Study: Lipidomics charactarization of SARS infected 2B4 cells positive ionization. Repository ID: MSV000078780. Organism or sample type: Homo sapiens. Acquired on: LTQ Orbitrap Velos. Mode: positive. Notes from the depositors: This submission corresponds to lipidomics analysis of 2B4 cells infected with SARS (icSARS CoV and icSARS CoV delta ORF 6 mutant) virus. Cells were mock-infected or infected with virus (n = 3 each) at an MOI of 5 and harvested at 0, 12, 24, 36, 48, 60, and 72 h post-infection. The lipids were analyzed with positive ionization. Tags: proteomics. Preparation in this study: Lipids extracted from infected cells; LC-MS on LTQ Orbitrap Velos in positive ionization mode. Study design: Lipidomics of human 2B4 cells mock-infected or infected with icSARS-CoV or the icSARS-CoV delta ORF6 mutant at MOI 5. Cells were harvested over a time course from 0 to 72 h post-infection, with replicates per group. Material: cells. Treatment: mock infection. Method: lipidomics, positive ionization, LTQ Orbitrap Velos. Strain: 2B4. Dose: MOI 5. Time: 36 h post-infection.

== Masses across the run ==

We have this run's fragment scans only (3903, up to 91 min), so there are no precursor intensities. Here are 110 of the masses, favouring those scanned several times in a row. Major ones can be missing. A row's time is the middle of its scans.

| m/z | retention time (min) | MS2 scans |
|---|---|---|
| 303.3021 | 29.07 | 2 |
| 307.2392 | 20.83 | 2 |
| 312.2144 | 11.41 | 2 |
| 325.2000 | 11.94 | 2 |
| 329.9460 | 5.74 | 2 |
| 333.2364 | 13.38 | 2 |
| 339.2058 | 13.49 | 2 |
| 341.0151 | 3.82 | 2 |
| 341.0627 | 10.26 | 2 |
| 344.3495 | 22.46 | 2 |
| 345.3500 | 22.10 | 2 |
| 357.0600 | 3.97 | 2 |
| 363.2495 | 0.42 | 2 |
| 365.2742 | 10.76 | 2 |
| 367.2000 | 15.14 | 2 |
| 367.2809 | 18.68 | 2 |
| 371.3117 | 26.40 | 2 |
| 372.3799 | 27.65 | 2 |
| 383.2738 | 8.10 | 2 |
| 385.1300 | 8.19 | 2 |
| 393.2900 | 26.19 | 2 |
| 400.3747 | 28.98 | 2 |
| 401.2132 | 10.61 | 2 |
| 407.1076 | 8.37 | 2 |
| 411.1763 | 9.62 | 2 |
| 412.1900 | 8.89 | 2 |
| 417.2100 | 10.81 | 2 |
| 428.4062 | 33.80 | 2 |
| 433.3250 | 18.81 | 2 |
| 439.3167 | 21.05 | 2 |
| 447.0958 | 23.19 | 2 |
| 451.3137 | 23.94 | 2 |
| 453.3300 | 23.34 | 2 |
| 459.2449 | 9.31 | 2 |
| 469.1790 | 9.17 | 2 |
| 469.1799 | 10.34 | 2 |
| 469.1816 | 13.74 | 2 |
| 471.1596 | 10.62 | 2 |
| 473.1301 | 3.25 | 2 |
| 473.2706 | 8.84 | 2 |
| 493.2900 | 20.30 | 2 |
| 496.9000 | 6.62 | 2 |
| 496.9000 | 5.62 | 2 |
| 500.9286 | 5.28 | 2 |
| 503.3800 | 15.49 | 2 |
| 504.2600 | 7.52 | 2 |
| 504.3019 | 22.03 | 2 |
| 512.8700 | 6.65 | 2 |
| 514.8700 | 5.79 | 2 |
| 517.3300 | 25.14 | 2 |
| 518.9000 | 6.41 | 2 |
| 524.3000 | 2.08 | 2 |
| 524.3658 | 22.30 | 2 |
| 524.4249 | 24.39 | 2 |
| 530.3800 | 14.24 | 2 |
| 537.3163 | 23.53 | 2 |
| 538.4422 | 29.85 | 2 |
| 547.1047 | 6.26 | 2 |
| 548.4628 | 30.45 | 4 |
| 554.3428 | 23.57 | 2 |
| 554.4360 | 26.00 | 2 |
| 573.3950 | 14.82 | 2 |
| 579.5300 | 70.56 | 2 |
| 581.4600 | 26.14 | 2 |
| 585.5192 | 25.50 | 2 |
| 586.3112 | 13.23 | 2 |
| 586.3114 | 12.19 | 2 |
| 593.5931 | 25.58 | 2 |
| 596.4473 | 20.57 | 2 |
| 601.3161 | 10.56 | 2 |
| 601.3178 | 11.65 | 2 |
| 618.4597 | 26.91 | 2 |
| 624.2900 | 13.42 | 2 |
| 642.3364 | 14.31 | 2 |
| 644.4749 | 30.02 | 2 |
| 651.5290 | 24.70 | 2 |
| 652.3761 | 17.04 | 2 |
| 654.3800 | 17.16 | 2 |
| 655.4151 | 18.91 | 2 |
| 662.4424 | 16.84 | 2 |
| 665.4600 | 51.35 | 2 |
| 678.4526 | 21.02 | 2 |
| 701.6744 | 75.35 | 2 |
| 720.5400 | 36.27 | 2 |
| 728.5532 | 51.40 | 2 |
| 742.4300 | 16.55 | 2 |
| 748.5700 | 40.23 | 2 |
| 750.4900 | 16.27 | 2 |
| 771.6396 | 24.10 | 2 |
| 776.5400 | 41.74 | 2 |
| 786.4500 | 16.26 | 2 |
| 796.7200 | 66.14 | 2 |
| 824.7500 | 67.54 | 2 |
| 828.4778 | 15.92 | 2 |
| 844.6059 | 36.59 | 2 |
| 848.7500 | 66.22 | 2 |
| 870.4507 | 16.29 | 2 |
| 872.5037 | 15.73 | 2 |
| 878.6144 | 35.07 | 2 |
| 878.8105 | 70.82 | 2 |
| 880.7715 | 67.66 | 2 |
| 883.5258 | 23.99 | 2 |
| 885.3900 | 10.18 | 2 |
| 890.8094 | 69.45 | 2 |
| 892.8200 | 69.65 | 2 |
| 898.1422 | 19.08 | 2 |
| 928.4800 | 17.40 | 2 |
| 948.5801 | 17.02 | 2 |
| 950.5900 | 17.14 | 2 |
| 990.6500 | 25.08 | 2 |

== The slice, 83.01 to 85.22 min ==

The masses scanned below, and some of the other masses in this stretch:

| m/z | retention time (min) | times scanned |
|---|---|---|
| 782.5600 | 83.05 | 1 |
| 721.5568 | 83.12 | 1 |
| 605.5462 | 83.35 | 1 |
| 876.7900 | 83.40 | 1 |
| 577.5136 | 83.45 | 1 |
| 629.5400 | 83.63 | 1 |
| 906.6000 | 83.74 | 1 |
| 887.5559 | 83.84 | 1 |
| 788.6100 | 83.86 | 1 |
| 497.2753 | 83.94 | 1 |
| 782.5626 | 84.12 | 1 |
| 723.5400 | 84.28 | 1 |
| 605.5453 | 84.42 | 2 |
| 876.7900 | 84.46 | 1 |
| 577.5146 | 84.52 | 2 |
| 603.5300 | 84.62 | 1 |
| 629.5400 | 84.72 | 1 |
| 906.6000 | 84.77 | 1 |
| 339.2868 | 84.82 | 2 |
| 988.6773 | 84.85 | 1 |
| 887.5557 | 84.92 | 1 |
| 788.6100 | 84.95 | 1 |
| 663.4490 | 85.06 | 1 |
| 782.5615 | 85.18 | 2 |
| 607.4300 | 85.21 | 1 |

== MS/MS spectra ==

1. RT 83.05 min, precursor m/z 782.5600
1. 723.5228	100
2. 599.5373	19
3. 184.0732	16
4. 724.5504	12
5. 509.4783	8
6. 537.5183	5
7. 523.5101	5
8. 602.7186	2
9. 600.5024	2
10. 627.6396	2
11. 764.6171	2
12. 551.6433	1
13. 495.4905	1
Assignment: Tentatively the lipid PC O-34:2;O (C42H82NO8P, [M+Na]+). This scan alone may not settle the call.
Fragment ions: m/z 723.5228 C40H77NaO7P+; m/z 599.5373 C40H71O3+; m/z 537.5183 C35H69O3+

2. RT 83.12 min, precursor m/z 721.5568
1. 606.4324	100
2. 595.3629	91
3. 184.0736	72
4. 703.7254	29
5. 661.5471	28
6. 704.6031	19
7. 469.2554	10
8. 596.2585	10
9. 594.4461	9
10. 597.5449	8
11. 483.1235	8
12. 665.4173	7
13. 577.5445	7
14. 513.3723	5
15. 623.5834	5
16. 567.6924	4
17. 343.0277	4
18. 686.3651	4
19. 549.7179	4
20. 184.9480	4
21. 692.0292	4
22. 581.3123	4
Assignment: Best ion formula, uncertain: C42H78N2O5P+. This scan alone may not settle the call.

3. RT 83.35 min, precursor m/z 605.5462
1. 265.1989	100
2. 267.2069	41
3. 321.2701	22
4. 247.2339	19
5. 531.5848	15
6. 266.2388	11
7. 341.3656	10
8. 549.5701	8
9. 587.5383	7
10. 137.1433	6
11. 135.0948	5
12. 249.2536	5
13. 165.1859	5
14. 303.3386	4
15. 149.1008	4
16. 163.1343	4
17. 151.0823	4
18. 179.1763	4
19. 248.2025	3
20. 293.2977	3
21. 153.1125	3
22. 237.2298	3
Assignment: The ion is C39H73O4+. This scan alone may not settle the call.

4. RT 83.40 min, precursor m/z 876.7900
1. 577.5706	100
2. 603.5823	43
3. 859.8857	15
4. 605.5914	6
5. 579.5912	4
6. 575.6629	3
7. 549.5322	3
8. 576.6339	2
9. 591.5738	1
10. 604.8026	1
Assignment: Best ion formula, uncertain: C55H106NO6+. This scan alone may not settle the call. Much of the strong signal is not assigned to this ion.

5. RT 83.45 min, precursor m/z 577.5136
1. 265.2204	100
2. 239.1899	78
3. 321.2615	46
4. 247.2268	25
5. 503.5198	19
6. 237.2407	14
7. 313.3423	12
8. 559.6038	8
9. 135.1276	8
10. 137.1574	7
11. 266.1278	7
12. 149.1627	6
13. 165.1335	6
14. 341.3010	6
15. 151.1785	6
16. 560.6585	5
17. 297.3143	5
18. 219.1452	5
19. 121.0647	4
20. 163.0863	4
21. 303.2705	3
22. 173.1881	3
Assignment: Best ion formula, uncertain: C37H69O4+. This scan alone may not settle the call.

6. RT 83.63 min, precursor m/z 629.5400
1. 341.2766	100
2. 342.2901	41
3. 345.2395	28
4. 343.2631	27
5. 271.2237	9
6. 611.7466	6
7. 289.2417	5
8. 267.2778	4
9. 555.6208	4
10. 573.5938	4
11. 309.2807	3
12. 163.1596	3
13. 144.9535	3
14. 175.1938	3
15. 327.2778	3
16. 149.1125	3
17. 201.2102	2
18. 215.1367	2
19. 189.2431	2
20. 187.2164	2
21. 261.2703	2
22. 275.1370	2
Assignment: Tentative formulas, best first: C36H73N2O6+ 0.27. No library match.

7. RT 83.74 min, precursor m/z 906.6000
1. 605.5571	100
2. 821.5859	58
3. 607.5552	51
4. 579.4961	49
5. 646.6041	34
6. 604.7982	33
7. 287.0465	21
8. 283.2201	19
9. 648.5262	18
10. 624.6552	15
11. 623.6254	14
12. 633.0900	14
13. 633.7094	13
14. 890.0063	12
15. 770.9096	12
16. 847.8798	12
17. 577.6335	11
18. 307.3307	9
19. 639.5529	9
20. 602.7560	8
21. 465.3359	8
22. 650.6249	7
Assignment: Tentatively the lipid PI 38:3 (C47H85O13P, [M+NH4]+).
Fragment ions: m/z 821.5859 C44H86O11P+; m/z 648.5262 C36H75NO6P+; m/z 605.5571 C36H78O4P+; m/z 579.4961 C36H67O5+

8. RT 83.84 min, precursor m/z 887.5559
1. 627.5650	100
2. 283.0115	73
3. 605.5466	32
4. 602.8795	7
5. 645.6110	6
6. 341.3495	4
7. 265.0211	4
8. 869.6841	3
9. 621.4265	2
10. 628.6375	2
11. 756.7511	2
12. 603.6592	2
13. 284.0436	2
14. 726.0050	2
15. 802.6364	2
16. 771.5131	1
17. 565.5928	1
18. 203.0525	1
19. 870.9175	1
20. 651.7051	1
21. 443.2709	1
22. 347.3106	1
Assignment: Tentatively the lipid PI 38:4 (C47H83O13P, [M+H]+). This scan alone may not settle the call.
Fragment ions: m/z 645.6110 C43H81O3+; m/z 627.5650 C42H75O3+; m/z 605.5466 C39H73O4+

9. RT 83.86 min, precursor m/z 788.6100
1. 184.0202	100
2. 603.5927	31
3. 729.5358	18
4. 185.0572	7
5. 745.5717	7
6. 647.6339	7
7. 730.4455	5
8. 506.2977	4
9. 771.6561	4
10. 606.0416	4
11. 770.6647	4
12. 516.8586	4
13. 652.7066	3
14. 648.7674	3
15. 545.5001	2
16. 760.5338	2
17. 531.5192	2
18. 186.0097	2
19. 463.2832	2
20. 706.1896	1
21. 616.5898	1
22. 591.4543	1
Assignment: Best ion formula, uncertain: C44H87NO8P+.

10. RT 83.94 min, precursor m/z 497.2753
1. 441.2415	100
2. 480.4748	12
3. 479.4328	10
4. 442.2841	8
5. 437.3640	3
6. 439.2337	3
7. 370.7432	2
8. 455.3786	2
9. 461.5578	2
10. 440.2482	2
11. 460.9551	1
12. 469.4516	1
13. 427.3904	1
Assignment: The ion is C28H43NaO4P+. Another ion of the same compound would help confirm this. Much of the strong signal is not assigned to this ion.

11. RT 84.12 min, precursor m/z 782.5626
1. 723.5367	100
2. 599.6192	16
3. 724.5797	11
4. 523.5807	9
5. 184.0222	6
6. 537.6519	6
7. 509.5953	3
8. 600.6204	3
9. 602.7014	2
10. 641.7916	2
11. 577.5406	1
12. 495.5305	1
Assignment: Best ion formula, uncertain: C44H81NO8P+. This scan alone may not settle the call.

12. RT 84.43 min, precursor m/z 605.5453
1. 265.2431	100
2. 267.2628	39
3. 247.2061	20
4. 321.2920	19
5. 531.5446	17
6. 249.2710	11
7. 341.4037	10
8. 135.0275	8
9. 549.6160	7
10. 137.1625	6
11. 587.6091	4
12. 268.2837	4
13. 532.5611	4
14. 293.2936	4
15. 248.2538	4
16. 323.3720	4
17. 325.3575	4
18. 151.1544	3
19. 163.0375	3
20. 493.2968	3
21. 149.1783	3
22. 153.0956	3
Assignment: Best ion formula, uncertain: C39H73O4+.

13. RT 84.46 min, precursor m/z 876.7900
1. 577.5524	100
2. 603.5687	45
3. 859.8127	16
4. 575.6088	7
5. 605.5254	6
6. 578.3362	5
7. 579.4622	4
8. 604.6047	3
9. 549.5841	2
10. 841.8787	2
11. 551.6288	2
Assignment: Best ion formula, uncertain: C55H106NO6+.
Fragment ions: m/z 603.5687 C40H75O3+; m/z 577.5524 C38H73O3+; m/z 575.6088 C40H79O+

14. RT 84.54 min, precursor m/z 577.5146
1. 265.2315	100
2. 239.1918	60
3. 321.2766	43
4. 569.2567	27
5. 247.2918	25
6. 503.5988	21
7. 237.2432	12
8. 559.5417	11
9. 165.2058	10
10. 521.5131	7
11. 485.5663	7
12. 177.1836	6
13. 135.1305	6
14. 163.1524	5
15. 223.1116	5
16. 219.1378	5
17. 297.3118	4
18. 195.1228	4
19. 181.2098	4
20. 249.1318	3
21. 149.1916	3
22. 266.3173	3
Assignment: Best ion formula, uncertain: C37H69O4+.

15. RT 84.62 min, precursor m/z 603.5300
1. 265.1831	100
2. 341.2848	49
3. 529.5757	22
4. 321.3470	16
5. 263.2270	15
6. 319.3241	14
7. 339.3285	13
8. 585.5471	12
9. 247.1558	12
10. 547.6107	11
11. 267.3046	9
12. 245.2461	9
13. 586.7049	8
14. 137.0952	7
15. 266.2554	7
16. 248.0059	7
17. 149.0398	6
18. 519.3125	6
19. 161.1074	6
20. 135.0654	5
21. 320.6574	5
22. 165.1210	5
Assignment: The ion is C39H71O4+. This scan alone may not settle the call. Much of the strong signal is not assigned to this ion.

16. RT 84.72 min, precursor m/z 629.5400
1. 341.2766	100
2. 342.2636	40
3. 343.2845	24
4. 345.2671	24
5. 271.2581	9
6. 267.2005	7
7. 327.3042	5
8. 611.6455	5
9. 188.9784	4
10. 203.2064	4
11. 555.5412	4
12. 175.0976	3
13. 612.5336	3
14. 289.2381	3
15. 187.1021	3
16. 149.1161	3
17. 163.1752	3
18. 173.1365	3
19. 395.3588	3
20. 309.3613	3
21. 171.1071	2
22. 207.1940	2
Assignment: Tentative formulas, best first: C36H73N2O6+ 0.17. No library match.

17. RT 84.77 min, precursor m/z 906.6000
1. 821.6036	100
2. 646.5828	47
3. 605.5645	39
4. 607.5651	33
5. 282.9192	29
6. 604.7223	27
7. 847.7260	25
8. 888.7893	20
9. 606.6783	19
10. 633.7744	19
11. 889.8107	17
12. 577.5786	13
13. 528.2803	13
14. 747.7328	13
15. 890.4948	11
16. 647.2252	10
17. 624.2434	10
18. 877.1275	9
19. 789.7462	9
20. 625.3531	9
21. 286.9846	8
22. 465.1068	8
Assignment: Best ion formula, uncertain: C47H89NO13P+. Another ion of the same compound would help confirm this.

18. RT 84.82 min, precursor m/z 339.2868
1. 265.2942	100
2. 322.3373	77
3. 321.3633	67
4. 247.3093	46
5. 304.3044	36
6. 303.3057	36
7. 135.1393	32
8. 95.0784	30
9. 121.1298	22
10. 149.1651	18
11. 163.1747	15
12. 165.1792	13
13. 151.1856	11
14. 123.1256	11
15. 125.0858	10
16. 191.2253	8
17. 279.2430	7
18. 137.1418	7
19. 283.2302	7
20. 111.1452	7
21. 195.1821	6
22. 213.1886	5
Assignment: The ion is C21H39O3+. This scan alone may not settle the call. Much of the strong signal is not assigned to this ion.

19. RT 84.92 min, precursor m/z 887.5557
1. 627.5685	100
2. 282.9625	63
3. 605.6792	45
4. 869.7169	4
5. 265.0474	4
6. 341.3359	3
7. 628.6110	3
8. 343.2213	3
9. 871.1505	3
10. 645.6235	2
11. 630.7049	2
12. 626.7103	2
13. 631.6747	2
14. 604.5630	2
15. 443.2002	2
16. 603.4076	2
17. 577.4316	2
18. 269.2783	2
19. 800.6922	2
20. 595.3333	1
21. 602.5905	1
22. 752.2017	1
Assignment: Tentatively the lipid PI 38:4 (C47H83O13P, [M+H]+). This scan alone may not settle the call.
Fragment ions: m/z 627.5685 C42H75O3+

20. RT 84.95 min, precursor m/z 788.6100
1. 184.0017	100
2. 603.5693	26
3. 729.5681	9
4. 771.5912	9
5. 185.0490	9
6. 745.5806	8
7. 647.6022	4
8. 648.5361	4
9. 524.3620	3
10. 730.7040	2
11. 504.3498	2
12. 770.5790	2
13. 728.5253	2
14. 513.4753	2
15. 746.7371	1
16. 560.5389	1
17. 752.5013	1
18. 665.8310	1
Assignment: Best ion formula, uncertain: C44H87NO8P+.

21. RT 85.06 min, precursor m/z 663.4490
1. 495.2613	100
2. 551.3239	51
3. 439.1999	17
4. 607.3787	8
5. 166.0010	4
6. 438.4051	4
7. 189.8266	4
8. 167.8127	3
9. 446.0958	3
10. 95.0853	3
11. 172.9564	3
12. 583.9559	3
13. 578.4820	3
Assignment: [M+H]+ of C42H63O4P; probably Tris(2,4-di-tert-butylphenyl)phosphate, CC(C)(C)c1ccc(OP(=O)(Oc2ccc(C(C)(C)C)cc2C(C)(C)C)Oc2ccc(C(C)(C)C)cc2C(C)(C)C)c(C(C)(C)C)c1 or a near isomer.
Possible structures for C42H63O4P [M+H]+ (probability): Tris(2,4-di-tert-butylphenyl)phosphate, CC(C)(C)c1ccc(OP(=O)(Oc2ccc(C(C)(C)C)cc2C(C)(C)C)Oc2ccc(C(C)(C)C)cc2C(C)(C)C)c(C(C)(C)C)c1 (0.43); tris(3,5-ditert-butylphenyl) phosphate, CC(C)(C)c1cc(OP(=O)(Oc2cc(C(C)(C)C)cc(C(C)(C)C)c2)Oc2cc(C(C)(C)C)cc(C(C)(C)C)c2)cc(C(C)(C)C)c1 (0.04); something else (0.53)
Fragment ions: m/z 551.3239 C34H48O4P+; m/z 495.2613 C30H40O4P+; m/z 439.1999 C26H32O4P+

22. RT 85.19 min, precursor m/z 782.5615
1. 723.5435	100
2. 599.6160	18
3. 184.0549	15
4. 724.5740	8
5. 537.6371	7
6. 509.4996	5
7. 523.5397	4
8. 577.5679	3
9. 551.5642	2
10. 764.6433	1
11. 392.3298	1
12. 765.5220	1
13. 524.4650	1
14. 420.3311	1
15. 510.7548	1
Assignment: The ion is C42H82NNaO8P+. This scan alone may not settle the call. Much of the strong signal is not assigned to this ion.

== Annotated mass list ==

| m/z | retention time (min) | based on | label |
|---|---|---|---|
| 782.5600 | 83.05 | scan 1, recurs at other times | tentatively PC O-34:2;O, C42H82NO8P [M+Na]+ (perhaps background, or a peak's tail) |
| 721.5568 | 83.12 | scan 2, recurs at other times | tentatively C42H78N2O5P+ (perhaps background, or a peak's tail) |
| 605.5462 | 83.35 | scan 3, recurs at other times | probably C39H73O4+ (perhaps background, or a peak's tail) |
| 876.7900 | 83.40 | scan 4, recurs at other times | tentatively C55H106NO6+ (the spectrum may be mixed) (perhaps background, or a peak's tail) |
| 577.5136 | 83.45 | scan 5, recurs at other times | tentatively C37H69O4+ (perhaps background, or a peak's tail) |
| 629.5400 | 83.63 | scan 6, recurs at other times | unassigned (perhaps background, or a peak's tail) |
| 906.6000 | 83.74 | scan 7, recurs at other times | tentatively PI 38:3, C47H85O13P [M+NH4]+ (perhaps background, or a peak's tail) |
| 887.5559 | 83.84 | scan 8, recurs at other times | tentatively PI 38:4, C47H83O13P [M+H]+ (perhaps background, or a peak's tail) |
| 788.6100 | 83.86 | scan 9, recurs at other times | tentatively C44H87NO8P+ (perhaps background, or a peak's tail) |
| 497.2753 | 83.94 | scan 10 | probably C28H43NaO4P+ (the spectrum may be mixed) |
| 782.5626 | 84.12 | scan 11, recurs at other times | tentatively C44H81NO8P+ (perhaps background, or a peak's tail) |
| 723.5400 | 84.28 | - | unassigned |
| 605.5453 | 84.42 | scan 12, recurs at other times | tentatively C39H73O4+ (perhaps background, or a peak's tail) |
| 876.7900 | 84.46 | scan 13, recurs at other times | tentatively C55H106NO6+ (perhaps background, or a peak's tail) |
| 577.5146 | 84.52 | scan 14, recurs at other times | tentatively C37H69O4+ (perhaps background, or a peak's tail) |
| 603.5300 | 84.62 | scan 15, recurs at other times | probably C39H71O4+ (the spectrum may be mixed) (perhaps background, or a peak's tail) |
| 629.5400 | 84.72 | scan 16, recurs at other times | unassigned (perhaps background, or a peak's tail) |
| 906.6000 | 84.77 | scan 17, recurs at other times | tentatively C47H89NO13P+ (perhaps background, or a peak's tail) |
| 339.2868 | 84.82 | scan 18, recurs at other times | probably C21H39O3+ (the spectrum may be mixed) (perhaps background, or a peak's tail) |
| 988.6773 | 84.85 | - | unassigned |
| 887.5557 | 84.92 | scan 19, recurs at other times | tentatively PI 38:4, C47H83O13P [M+H]+ (perhaps background, or a peak's tail) |
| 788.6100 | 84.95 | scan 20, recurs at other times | tentatively C44H87NO8P+ (perhaps background, or a peak's tail) |
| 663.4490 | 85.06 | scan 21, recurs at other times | likely Tris(2,4-di-tert-butylphenyl)phosphate or an isomer, C42H63O4P [M+H]+, usually a lab contaminant (perhaps background, or a peak's tail) |
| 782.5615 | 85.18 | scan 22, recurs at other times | probably C42H82NNaO8P+ (the spectrum may be mixed) (perhaps background, or a peak's tail) |
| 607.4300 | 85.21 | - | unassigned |